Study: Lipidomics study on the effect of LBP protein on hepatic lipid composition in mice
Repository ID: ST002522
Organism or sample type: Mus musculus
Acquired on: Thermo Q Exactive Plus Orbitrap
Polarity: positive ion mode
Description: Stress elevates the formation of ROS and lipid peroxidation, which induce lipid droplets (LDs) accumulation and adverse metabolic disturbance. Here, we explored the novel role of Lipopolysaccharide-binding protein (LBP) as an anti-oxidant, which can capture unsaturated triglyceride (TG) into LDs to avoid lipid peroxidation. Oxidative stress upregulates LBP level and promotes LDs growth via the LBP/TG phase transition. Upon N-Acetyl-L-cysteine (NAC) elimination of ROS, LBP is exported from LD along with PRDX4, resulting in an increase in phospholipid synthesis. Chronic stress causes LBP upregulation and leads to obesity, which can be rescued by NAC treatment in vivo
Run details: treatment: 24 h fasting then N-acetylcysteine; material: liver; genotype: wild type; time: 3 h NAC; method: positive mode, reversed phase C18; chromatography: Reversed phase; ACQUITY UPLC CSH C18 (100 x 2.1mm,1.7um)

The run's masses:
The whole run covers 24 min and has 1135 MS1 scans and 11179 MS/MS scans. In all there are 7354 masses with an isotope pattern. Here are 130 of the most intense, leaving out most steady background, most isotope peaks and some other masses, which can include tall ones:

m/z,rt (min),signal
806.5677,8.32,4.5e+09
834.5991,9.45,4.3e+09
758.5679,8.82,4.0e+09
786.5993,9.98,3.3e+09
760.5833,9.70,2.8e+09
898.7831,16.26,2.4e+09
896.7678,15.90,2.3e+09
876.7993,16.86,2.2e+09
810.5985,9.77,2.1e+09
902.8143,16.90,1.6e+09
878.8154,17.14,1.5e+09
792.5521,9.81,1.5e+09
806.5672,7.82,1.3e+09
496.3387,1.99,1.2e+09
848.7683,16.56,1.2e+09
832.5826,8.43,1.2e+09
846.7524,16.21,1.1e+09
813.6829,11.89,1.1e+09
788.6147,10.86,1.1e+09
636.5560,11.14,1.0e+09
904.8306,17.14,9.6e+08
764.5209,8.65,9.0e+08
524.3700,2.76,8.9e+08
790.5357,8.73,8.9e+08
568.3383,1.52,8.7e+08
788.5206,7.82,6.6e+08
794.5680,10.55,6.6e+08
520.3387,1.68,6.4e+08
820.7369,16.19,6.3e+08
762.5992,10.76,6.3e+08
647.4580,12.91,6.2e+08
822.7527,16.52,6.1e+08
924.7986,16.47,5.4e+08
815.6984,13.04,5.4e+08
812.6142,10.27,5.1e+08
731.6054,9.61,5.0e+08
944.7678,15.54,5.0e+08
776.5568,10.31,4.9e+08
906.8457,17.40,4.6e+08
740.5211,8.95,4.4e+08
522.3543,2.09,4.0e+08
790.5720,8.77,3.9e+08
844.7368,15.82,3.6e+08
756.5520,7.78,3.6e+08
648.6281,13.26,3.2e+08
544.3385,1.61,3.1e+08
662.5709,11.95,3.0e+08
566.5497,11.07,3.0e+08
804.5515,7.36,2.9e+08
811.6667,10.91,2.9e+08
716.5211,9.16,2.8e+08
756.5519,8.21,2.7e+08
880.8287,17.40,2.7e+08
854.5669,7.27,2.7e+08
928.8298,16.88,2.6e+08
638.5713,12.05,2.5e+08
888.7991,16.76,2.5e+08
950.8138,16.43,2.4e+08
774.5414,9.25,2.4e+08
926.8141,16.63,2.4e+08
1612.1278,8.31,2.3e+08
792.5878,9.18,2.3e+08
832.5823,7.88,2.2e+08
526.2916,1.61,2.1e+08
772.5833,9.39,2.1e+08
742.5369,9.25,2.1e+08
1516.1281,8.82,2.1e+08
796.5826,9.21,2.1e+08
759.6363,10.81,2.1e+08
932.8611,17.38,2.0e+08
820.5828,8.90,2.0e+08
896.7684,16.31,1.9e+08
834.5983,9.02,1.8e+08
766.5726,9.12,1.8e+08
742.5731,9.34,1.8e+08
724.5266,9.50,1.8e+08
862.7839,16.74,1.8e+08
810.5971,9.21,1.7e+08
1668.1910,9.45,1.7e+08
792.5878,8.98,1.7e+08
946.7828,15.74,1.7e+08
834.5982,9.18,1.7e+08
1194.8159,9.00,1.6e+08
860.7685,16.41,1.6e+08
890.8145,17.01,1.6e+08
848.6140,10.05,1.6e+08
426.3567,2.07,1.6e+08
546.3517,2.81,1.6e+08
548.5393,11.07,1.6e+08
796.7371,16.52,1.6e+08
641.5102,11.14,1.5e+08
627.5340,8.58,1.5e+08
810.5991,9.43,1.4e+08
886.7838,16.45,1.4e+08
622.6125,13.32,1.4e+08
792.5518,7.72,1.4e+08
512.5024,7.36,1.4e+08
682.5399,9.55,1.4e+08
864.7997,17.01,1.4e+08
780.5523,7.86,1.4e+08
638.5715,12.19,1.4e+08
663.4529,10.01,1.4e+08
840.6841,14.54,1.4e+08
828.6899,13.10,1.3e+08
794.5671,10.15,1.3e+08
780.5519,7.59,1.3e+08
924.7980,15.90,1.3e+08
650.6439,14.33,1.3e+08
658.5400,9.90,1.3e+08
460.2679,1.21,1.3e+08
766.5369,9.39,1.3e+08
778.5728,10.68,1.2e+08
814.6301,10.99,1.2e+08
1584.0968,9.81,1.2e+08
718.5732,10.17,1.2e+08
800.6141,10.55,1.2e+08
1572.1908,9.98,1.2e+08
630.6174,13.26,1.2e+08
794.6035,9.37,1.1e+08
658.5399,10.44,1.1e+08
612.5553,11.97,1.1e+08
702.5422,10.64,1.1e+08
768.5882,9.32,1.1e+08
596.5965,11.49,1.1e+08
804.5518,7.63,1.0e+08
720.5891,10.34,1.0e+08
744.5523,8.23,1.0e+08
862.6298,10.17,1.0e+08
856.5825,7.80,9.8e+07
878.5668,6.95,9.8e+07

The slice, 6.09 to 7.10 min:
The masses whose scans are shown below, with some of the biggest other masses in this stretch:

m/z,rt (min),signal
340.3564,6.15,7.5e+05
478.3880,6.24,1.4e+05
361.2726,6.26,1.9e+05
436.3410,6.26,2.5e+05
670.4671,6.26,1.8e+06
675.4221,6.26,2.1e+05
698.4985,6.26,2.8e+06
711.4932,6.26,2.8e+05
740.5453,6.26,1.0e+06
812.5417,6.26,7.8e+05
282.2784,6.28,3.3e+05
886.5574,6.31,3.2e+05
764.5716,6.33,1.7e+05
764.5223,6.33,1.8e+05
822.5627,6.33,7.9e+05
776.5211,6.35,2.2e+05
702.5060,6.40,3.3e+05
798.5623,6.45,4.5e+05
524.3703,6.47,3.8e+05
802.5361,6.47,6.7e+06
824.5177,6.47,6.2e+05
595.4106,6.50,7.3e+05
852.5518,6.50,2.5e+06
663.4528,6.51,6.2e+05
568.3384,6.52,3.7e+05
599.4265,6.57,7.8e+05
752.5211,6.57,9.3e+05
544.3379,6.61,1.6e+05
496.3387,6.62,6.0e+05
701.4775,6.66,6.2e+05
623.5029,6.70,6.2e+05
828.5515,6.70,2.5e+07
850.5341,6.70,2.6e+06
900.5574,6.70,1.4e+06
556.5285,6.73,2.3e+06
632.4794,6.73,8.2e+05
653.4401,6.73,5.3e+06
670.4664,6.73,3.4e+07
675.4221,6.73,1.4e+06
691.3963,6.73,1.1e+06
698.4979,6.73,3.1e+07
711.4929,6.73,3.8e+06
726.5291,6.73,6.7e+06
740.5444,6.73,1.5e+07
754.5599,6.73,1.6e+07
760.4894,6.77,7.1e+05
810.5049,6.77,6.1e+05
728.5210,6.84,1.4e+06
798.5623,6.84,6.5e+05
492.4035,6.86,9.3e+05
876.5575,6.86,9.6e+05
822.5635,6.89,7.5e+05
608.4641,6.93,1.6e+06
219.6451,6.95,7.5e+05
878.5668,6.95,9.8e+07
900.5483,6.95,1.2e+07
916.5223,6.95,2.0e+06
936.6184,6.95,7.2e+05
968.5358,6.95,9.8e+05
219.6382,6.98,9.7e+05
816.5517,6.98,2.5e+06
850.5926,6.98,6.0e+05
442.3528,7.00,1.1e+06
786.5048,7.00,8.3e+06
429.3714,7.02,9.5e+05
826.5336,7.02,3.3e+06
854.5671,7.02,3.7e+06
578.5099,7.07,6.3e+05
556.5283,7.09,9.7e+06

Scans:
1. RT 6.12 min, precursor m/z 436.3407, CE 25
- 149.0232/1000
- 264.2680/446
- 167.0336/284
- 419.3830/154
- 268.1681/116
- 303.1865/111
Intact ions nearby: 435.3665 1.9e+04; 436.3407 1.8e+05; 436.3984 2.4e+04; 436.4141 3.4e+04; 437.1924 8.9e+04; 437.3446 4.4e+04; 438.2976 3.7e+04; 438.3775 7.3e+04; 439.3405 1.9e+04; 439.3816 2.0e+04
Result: Best ion formula, uncertain: C26H46NO4+.
Peak assignments:
m/z 149.0232 C8H5O3+
m/z 167.0336 C8H7O4+
m/z 264.2680 C18H34N+
m/z 268.1681 C15H24O4+•

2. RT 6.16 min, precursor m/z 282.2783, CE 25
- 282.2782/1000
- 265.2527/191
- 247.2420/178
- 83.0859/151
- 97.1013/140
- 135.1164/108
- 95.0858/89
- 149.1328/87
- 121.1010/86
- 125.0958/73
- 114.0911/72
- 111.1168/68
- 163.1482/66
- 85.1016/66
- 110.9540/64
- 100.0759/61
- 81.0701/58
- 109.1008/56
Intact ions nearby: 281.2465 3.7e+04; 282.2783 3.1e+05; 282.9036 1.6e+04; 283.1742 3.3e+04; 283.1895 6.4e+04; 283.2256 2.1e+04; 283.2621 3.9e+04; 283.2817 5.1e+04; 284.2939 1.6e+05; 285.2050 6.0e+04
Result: Tentative: FA 18:1 amide (C18H35NO, [M+H]+). The chain is known only by its carbons and double bonds.
Peak assignments:
m/z 81.0701 C6H9+
m/z 83.0859 C6H11+
m/z 85.1016 C6H13+
m/z 95.0858 C7H11+
m/z 97.1013 C7H13+
m/z 100.0759 C5H10NO+
m/z 109.1008 C8H13+
m/z 111.1168 C8H15+
m/z 114.0911 C6H12NO+
m/z 121.1010 C9H13+
m/z 125.0958 C8H13O+
m/z 135.1164 C10H15+
m/z 149.1328 C11H17+
m/z 247.2420 C18H31+ (loss of H2O + NH3)
m/z 265.2527 C18H33O+ (loss of NH3)
m/z 282.2782 C18H36NO+ (precursor)

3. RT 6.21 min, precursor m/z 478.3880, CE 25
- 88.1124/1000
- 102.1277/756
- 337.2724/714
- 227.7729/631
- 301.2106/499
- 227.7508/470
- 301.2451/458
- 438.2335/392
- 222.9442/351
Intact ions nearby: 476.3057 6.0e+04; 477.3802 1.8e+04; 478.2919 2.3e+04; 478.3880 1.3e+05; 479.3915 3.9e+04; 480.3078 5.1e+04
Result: Best ion formula, uncertain: C29H52NO4+. Much of the strong signal is not assigned to this ion.

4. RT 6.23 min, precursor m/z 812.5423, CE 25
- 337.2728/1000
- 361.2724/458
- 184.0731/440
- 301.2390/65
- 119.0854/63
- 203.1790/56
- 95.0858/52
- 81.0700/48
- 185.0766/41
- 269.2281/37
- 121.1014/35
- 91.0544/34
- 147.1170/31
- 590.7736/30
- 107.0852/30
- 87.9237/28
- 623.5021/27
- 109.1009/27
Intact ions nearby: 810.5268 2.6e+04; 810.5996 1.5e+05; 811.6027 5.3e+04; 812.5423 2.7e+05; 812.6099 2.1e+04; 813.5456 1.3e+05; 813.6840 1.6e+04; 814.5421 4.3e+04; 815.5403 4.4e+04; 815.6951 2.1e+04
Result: C44H79NO10P+; most likely C44H78NO10P as [M+H]+. No structure assigned.
Peak assignments:
m/z 81.0700 C6H9+
m/z 95.0858 C7H11+
m/z 119.0854 C9H11+
m/z 184.0731 C5H15NO4P+
m/z 203.1790 C15H23+
m/z 301.2390 C17H33O4+
m/z 337.2728 C21H37O3+

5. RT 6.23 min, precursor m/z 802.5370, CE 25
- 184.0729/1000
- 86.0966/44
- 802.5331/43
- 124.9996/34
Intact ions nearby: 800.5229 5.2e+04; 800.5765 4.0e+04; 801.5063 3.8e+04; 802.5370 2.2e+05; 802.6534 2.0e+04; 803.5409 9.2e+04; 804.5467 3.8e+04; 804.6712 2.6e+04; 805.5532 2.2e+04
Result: Lipid: PC 38:8 (C46H76NO8P, [M+H]+). Only the total of carbons and double bonds is known.
Peak assignments:
m/z 86.0966 C5H12N+
m/z 184.0729 C5H15NO4P+
m/z 802.5331 C46H77NO8P+ (precursor)

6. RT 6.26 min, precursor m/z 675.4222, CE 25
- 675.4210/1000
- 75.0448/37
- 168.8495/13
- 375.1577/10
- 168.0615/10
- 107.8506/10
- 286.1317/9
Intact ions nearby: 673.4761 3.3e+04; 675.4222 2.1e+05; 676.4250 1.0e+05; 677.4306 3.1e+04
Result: C40H60NaO7+; most likely C40H60O7 as [M+Na]+. No structure assigned. This ion alone may not settle the call.
Peak assignments:
m/z 75.0448 C3H7O2+
m/z 375.1577 C22H24NaO4+
m/z 675.4210 C40H60NaO7+ (precursor)

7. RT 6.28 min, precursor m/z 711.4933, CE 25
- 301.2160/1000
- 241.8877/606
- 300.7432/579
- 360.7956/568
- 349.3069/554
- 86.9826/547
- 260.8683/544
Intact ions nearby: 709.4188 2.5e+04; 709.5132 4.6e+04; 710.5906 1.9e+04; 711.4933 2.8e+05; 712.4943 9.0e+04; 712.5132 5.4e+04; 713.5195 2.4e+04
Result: Best ion formula, uncertain: C42H67N2O7+. This ion alone may not settle the call. Much of the strong signal is not assigned to this ion.

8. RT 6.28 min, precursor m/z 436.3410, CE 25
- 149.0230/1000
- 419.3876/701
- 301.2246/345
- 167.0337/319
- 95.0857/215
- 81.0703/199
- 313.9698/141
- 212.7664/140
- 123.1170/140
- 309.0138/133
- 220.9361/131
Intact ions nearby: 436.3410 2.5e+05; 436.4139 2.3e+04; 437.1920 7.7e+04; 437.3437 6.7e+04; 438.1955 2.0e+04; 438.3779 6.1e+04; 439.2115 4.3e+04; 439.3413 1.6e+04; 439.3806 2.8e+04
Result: Best ion formula, uncertain: C26H46NO4+.
Peak assignments:
m/z 81.0703 C6H9+
m/z 95.0857 C7H11+
m/z 123.1170 C9H15+
m/z 149.0230 C8H5O3+
m/z 167.0337 C8H7O4+

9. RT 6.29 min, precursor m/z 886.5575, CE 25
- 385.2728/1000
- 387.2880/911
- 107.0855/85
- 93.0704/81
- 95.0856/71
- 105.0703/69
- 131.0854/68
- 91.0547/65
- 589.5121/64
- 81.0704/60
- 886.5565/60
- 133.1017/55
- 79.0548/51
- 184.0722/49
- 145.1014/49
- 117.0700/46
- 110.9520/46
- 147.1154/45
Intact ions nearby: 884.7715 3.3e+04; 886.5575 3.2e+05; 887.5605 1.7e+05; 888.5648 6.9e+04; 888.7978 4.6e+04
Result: The ion is C50H81NO10P+. Class: Glycerophospholipids.
Peak assignments:
m/z 79.0548 C6H7+
m/z 81.0704 C6H9+
m/z 91.0547 C7H7+
m/z 93.0704 C7H9+
m/z 95.0856 C7H11+
m/z 105.0703 C8H9+
m/z 107.0855 C8H11+
m/z 117.0700 C9H9+
m/z 131.0854 C10H11+
m/z 133.1017 C10H13+
m/z 145.1014 C11H13+
m/z 886.5565 C50H81NO10P+ (precursor)

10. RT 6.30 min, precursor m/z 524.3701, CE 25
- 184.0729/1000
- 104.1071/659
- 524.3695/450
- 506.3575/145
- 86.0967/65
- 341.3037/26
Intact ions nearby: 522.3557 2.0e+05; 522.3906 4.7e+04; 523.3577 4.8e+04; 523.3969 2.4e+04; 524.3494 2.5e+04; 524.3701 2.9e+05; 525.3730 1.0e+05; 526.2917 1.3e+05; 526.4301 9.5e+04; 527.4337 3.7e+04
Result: LPC 18:0, C26H54NO7P, [M+H]+; lysophosphatidylcholine by its class-specific fragments. The spectrum gives chain length, not branching or attachment site.
Peak assignments:
m/z 86.0967 C5H12N+
m/z 104.1071 C5H14NO+
m/z 184.0729 C5H15NO4P+
m/z 524.3695 C26H55NO7P+ (precursor)

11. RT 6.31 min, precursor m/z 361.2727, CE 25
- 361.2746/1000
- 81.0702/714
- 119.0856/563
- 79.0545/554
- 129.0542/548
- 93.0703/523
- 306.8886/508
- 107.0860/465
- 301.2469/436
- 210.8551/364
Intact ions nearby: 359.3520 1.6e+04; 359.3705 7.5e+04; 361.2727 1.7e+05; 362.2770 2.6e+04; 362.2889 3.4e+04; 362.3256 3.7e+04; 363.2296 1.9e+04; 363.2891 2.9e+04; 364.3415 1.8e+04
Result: C23H37O3+; most likely C23H36O3 as [M+H]+. No structure assigned.
Peak assignments:
m/z 79.0545 C6H7+
m/z 81.0702 C6H9+
m/z 93.0703 C7H9+
m/z 107.0860 C8H11+
m/z 119.0856 C9H11+
m/z 129.0542 C6H9O3+
m/z 361.2746 C23H37O3+ (precursor)
Chance of each structure for C23H36O3 [M+H]+:
46% Drostanolone propionate, CCC(=O)OC1CCC2C3CCC4CC(=O)C(C)CC4(C)C3CCC12C
6% CC(=O)OC1CCC2C3CCC4CC(C(C)=O)CCC4(C)C3CCC12C
6% CCC1CCC2C3CCC4CC(OC(C)=O)CCC4(C)C3C(=O)CC12C
4% CC(=O)OC(C)C1CCC2C3CCC4CC(=O)CCC4(C)C3CCC12C
38% not listed

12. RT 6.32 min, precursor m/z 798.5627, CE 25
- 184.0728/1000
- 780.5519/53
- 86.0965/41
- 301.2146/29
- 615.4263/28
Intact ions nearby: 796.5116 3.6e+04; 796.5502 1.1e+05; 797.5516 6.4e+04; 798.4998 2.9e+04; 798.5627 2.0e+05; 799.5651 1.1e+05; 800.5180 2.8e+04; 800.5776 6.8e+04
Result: [M+H]+ of PC 36:4;O, C44H80NO9P.
Peak assignments:
m/z 86.0965 C5H12N+
m/z 184.0728 C5H15NO4P+
m/z 780.5519 C44H79NO8P+ (loss of H2O)

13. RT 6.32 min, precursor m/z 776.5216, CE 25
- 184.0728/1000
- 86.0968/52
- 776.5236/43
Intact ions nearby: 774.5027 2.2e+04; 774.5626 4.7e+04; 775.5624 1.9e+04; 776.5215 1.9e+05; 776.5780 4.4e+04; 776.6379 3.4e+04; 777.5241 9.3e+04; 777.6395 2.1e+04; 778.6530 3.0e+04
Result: C44H75NO8P+; most likely C44H74NO8P as [M+H]+. No structure assigned.
Peak assignments:
m/z 86.0968 C5H12N+
m/z 184.0728 C5H15NO4P+
m/z 776.5236 C44H75NO8P+ (precursor)

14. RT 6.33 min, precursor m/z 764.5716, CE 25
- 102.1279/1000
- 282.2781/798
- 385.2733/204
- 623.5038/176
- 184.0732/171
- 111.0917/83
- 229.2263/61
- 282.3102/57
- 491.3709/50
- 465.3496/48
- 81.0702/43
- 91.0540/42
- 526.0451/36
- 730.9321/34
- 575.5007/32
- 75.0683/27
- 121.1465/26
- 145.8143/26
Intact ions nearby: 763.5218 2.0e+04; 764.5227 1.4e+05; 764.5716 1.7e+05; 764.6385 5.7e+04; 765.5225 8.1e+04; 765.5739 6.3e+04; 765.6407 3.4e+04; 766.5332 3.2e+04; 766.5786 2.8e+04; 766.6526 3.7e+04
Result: Small ions: 111.0917 C6H11N2+, 102.1279 C6H16N+. The spectrum may be mixed.

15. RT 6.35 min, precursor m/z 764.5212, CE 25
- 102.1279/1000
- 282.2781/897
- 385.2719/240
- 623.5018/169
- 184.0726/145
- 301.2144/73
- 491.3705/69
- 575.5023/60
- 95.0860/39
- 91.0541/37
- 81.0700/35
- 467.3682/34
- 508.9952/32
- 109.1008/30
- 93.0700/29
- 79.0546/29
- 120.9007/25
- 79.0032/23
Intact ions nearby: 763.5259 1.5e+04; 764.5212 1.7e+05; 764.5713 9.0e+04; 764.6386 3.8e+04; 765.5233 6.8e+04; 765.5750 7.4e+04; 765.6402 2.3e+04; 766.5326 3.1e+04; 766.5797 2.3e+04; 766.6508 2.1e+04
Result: Best ion formula, uncertain: C43H75NO8P+. Class: Glycerophospholipids.
Peak assignments:
m/z 102.1279 C6H16N+
m/z 385.2719 C18H42O6P+
m/z 575.5023 C37H67O4+

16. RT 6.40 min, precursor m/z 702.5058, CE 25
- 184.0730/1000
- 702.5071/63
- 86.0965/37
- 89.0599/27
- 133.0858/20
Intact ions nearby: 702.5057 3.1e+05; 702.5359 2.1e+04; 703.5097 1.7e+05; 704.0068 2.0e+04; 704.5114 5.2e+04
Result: Lipid: PC 30:2 (C38H72NO8P, [M+H]+).
Peak assignments:
m/z 184.0730 C5H15NO4P+
m/z 702.5071 C38H73NO8P+ (precursor)

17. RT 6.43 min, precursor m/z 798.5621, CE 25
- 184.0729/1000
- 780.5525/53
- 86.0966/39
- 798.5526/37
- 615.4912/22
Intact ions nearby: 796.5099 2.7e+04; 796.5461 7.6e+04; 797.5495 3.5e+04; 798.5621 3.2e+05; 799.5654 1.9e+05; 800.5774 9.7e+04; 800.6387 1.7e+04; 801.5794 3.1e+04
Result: [M+H]+ of PC 36:4;O, C44H80NO9P.
Peak assignments:
m/z 184.0729 C5H15NO4P+
m/z 780.5525 C44H79NO8P+ (loss of H2O)

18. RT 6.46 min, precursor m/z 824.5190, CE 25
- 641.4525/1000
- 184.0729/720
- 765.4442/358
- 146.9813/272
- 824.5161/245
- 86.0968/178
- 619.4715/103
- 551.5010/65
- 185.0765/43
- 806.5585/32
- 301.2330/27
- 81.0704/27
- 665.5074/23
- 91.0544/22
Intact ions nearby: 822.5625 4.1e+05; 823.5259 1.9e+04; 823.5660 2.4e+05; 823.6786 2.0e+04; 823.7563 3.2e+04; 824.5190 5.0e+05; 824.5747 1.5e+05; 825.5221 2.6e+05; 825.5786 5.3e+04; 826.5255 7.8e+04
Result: This mass peaks at the same time as that of scan 5, and the two masses fit one molecule, C46H76NO8P, as [M+H]+ there and [M+Na]+ here. That would make the ion C46H76NNaO8P+.
Peak assignments:
m/z 86.0968 C5H12N+
m/z 146.9813 C2H5NaO4P+
m/z 551.5010 C33H68NaO4+
m/z 824.5161 C46H76NNaO8P+ (precursor)

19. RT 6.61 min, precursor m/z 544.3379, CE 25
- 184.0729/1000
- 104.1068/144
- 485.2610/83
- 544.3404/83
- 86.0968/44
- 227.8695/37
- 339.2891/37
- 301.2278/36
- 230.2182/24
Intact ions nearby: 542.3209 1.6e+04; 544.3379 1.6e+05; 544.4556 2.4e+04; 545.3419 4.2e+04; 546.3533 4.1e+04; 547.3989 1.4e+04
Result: Probably LPC 20:4, C28H50NO7P, as [M+H]+.
Peak assignments:
m/z 86.0968 C5H12N+
m/z 104.1068 C5H14NO+
m/z 184.0729 C5H15NO4P+
m/z 544.3404 C28H51NO7P+ (precursor)

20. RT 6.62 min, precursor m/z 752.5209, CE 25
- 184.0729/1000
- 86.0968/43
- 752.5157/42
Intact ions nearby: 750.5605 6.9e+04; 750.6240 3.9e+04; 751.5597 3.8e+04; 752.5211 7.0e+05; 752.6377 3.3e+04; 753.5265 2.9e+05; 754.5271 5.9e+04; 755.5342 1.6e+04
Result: [M+H]+ of PC 34:5, C42H74NO8P.
Peak assignments:
m/z 86.0968 C5H12N+
m/z 184.0729 C5H15NO4P+
m/z 752.5157 C42H75NO8P+ (precursor)

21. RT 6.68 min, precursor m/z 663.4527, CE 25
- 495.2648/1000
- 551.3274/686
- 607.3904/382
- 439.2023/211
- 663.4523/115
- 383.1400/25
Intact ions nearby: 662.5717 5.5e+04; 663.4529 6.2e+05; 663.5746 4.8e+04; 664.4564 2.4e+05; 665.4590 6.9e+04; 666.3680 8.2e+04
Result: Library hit: Tris(2,4-di-tert-butylphenyl)phosphate; C42H63O4P; [M+H]+; CC(C)(C)c1ccc(OP(=O)(Oc2ccc(C(C)(C)C)cc2C(C)(C)C)Oc2ccc(C(C)(C)C)cc2C(C)(C)C)c(C(C)(C)C)c1.
Peak assignments:
m/z 383.1400 C22H24O4P+
m/z 439.2023 C26H32O4P+
m/z 495.2648 C30H40O4P+
m/z 551.3274 C34H48O4P+
m/z 607.3904 C38H56O4P+ (loss of C4H8)
m/z 663.4523 C42H64O4P+ (precursor)

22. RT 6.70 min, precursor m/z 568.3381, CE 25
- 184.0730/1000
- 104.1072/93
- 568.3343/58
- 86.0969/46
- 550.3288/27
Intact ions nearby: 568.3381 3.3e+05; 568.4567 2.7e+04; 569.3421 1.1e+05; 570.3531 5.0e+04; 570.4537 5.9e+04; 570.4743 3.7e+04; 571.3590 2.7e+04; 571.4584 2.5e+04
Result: lysophosphatidylcholine; LPC 22:6; C30H50NO7P; [M+H]+. The chain is known only by its carbons and double bonds.
Peak assignments:
m/z 86.0969 C5H12N+
m/z 104.1072 C5H14NO+
m/z 184.0730 C5H15NO4P+
m/z 568.3343 C30H51NO7P+ (precursor)

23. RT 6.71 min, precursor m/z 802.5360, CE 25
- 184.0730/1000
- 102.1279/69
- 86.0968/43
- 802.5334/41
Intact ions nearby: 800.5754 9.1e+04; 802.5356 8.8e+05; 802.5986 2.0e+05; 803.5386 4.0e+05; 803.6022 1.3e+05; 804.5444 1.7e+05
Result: The ion is C46H77NO8P+.
Peak assignments:
m/z 86.0968 C5H12N+
m/z 102.1279 C6H16N+
m/z 184.0730 C5H15NO4P+
m/z 802.5334 C46H77NO8P+ (precursor)

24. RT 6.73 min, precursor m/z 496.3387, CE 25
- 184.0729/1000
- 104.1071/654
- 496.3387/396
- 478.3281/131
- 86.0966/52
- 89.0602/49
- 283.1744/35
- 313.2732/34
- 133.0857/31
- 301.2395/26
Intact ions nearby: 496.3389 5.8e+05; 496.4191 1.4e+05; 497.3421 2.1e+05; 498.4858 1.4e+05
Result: Fragments are those of a lysophosphatidylcholine. Mass fits LPC 16:0, C24H50NO7P, as [M+H]+.
Peak assignments:
m/z 86.0966 C5H12N+
m/z 104.1071 C5H14NO+
m/z 184.0729 C5H15NO4P+
m/z 478.3281 C24H49NO6P+ (loss of H2O)
m/z 496.3387 C24H51NO7P+ (precursor)

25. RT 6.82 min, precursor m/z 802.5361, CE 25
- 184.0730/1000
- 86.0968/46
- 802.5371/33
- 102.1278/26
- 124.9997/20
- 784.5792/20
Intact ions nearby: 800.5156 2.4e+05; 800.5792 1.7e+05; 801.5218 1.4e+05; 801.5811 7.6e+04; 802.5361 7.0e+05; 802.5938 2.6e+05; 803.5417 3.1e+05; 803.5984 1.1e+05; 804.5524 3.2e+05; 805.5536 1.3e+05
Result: phosphatidylcholine; PC 38:8; C46H76NO8P; [M+H]+. Only the total of carbons and double bonds is known.
Peak assignments:
m/z 86.0968 C5H12N+
m/z 184.0730 C5H15NO4P+
m/z 802.5371 C46H77NO8P+ (precursor)

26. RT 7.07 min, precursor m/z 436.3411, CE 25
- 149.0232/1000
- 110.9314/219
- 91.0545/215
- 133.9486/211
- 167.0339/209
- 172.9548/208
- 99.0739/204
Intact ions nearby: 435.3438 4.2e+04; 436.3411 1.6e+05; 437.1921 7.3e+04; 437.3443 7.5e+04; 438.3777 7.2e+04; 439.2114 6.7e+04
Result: Best ion formula, uncertain: C26H46NO4+.
Peak assignments:
m/z 91.0545 C7H7+
m/z 149.0232 C8H5O3+
m/z 167.0339 C8H7O4+
Chance of each structure for C26H42O4 [M+NH4]+:
16% Dinonyl phthalate, CCCCCCCCCOC(=O)c1ccccc1C(=O)OCCCCCCCCC
9% 2-octadecoxycarbonylbenzoic acid, CCCCCCCCCCCCCCCCCCOC(=O)c1ccccc1C(=O)O
5% Octyl decyl phthalate, CCCCCCCCCCOC(=O)c1ccccc1C(=O)OCCCCCCCC
70% not listed

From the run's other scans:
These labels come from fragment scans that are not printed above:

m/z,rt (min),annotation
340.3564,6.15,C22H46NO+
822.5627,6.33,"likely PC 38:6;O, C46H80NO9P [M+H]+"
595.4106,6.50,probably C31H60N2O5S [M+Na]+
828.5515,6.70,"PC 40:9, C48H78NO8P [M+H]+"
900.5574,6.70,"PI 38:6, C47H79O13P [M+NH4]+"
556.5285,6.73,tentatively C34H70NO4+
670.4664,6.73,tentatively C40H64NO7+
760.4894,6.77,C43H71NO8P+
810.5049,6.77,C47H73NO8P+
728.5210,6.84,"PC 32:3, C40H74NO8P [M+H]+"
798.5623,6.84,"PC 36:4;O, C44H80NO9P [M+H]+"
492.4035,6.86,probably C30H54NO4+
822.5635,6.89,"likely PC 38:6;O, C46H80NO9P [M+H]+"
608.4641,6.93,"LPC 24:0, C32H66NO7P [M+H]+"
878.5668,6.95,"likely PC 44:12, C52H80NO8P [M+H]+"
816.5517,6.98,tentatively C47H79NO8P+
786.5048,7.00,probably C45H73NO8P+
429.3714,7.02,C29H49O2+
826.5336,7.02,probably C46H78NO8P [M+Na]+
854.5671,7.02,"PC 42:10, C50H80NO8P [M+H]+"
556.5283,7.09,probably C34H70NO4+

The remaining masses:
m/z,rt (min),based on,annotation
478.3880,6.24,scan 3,tentatively C29H52NO4+ (the spectrum may be mixed)
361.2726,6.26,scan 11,probably C23H36O3 [M+H]+
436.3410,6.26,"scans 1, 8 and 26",tentatively C26H46NO4+
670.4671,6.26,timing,probably [M+NH4]+ of the molecule that gives 675.4221 (C40H60O7)
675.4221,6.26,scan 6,probably C40H60O7 [M+Na]+
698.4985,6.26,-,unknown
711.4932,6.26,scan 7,tentatively C42H67N2O7+ (the spectrum may be mixed)
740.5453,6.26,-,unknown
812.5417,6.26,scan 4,probably C44H78NO10P [M+H]+
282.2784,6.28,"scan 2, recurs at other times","tentatively FA 18:1 amide or an isomer, C18H35NO [M+H]+, usually a lab contaminant (perhaps background, or a peak's tail)"
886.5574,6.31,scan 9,C50H81NO10P+
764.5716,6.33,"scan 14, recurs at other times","unknown (perhaps background, or a peak's tail)"
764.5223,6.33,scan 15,tentatively C43H75NO8P+
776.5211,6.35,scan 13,probably C44H74NO8P [M+H]+
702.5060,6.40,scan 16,"PC 30:2, C38H72NO8P [M+H]+"
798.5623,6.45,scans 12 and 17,"PC 36:4;O, C44H80NO9P [M+H]+"
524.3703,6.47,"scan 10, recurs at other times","LPC 18:0, C26H54NO7P [M+H]+ (perhaps background, or a peak's tail)"
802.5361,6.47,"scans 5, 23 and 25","PC 38:8, C46H76NO8P [M+H]+"
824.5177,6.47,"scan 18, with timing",probably [M+Na]+ of the molecule that gives 802.5361 (PC 38:8)
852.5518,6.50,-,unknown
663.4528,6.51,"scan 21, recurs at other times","putatively Tris(2,4-di-tert-butylphenyl)phosphate, C42H63O4P [M+H]+, usually a lab contaminant (perhaps background, or a peak's tail)"
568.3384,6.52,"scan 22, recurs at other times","LPC 22:6, C30H50NO7P [M+H]+ (perhaps background, or a peak's tail)"
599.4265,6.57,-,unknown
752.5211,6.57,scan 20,"PC 34:5, C42H74NO8P [M+H]+"
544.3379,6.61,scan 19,"likely LPC 20:4, C28H50NO7P [M+H]+"
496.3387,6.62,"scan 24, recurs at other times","LPC 16:0, C24H50NO7P [M+H]+ (perhaps background, or a peak's tail)"
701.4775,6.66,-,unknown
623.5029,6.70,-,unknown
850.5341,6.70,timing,probably [M+Na]+ of the molecule that gives 828.5515 (PC 40:9)
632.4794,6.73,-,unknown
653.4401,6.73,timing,probably [M+H]+ of the molecule that gives 670.4664 (tentatively C40H60O7)
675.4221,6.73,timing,probably [M+Na]+ of the molecule that gives 670.4664 (tentatively C40H60O7)
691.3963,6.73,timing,probably [M+K]+ of the molecule that gives 670.4664 (tentatively C40H60O7)
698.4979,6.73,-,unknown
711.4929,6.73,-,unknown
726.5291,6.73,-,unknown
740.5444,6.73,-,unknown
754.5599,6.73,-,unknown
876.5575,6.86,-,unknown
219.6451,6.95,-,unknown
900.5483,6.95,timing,probably [M+Na]+ of the molecule that gives 878.5668 (likely PC 44:12)
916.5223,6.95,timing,probably [M+K]+ of the molecule that gives 878.5668 (likely PC 44:12)
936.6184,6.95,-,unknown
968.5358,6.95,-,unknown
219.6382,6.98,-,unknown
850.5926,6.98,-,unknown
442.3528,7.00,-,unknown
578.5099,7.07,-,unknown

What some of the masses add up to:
- At 6.26 min, 2 masses probably come from one molecule, C40H60O7: 675.4221 [M+Na]+ and 670.4671 [M+NH4]+.
- At 6.47 min, 2 masses probably come from one molecule, PC 38:8 (C46H76NO8P): 802.5361 [M+H]+ and 824.5177 [M+Na]+.
- At 6.70 min, 2 masses probably come from one molecule, PC 40:9 (C48H78NO8P): 828.5515 [M+H]+ and 850.5341 [M+Na]+.
- At 6.73 min, 4 masses probably come from one molecule, C40H60O7: 670.4664 [M+NH4]+, 653.4401 [M+H]+, 675.4221 [M+Na]+ and 691.3963 [M+K]+.
- At 6.95 min, 3 masses probably come from one molecule, likely PC 44:12 (C52H80NO8P): 878.5668 [M+H]+, 900.5483 [M+Na]+ and 916.5223 [M+K]+.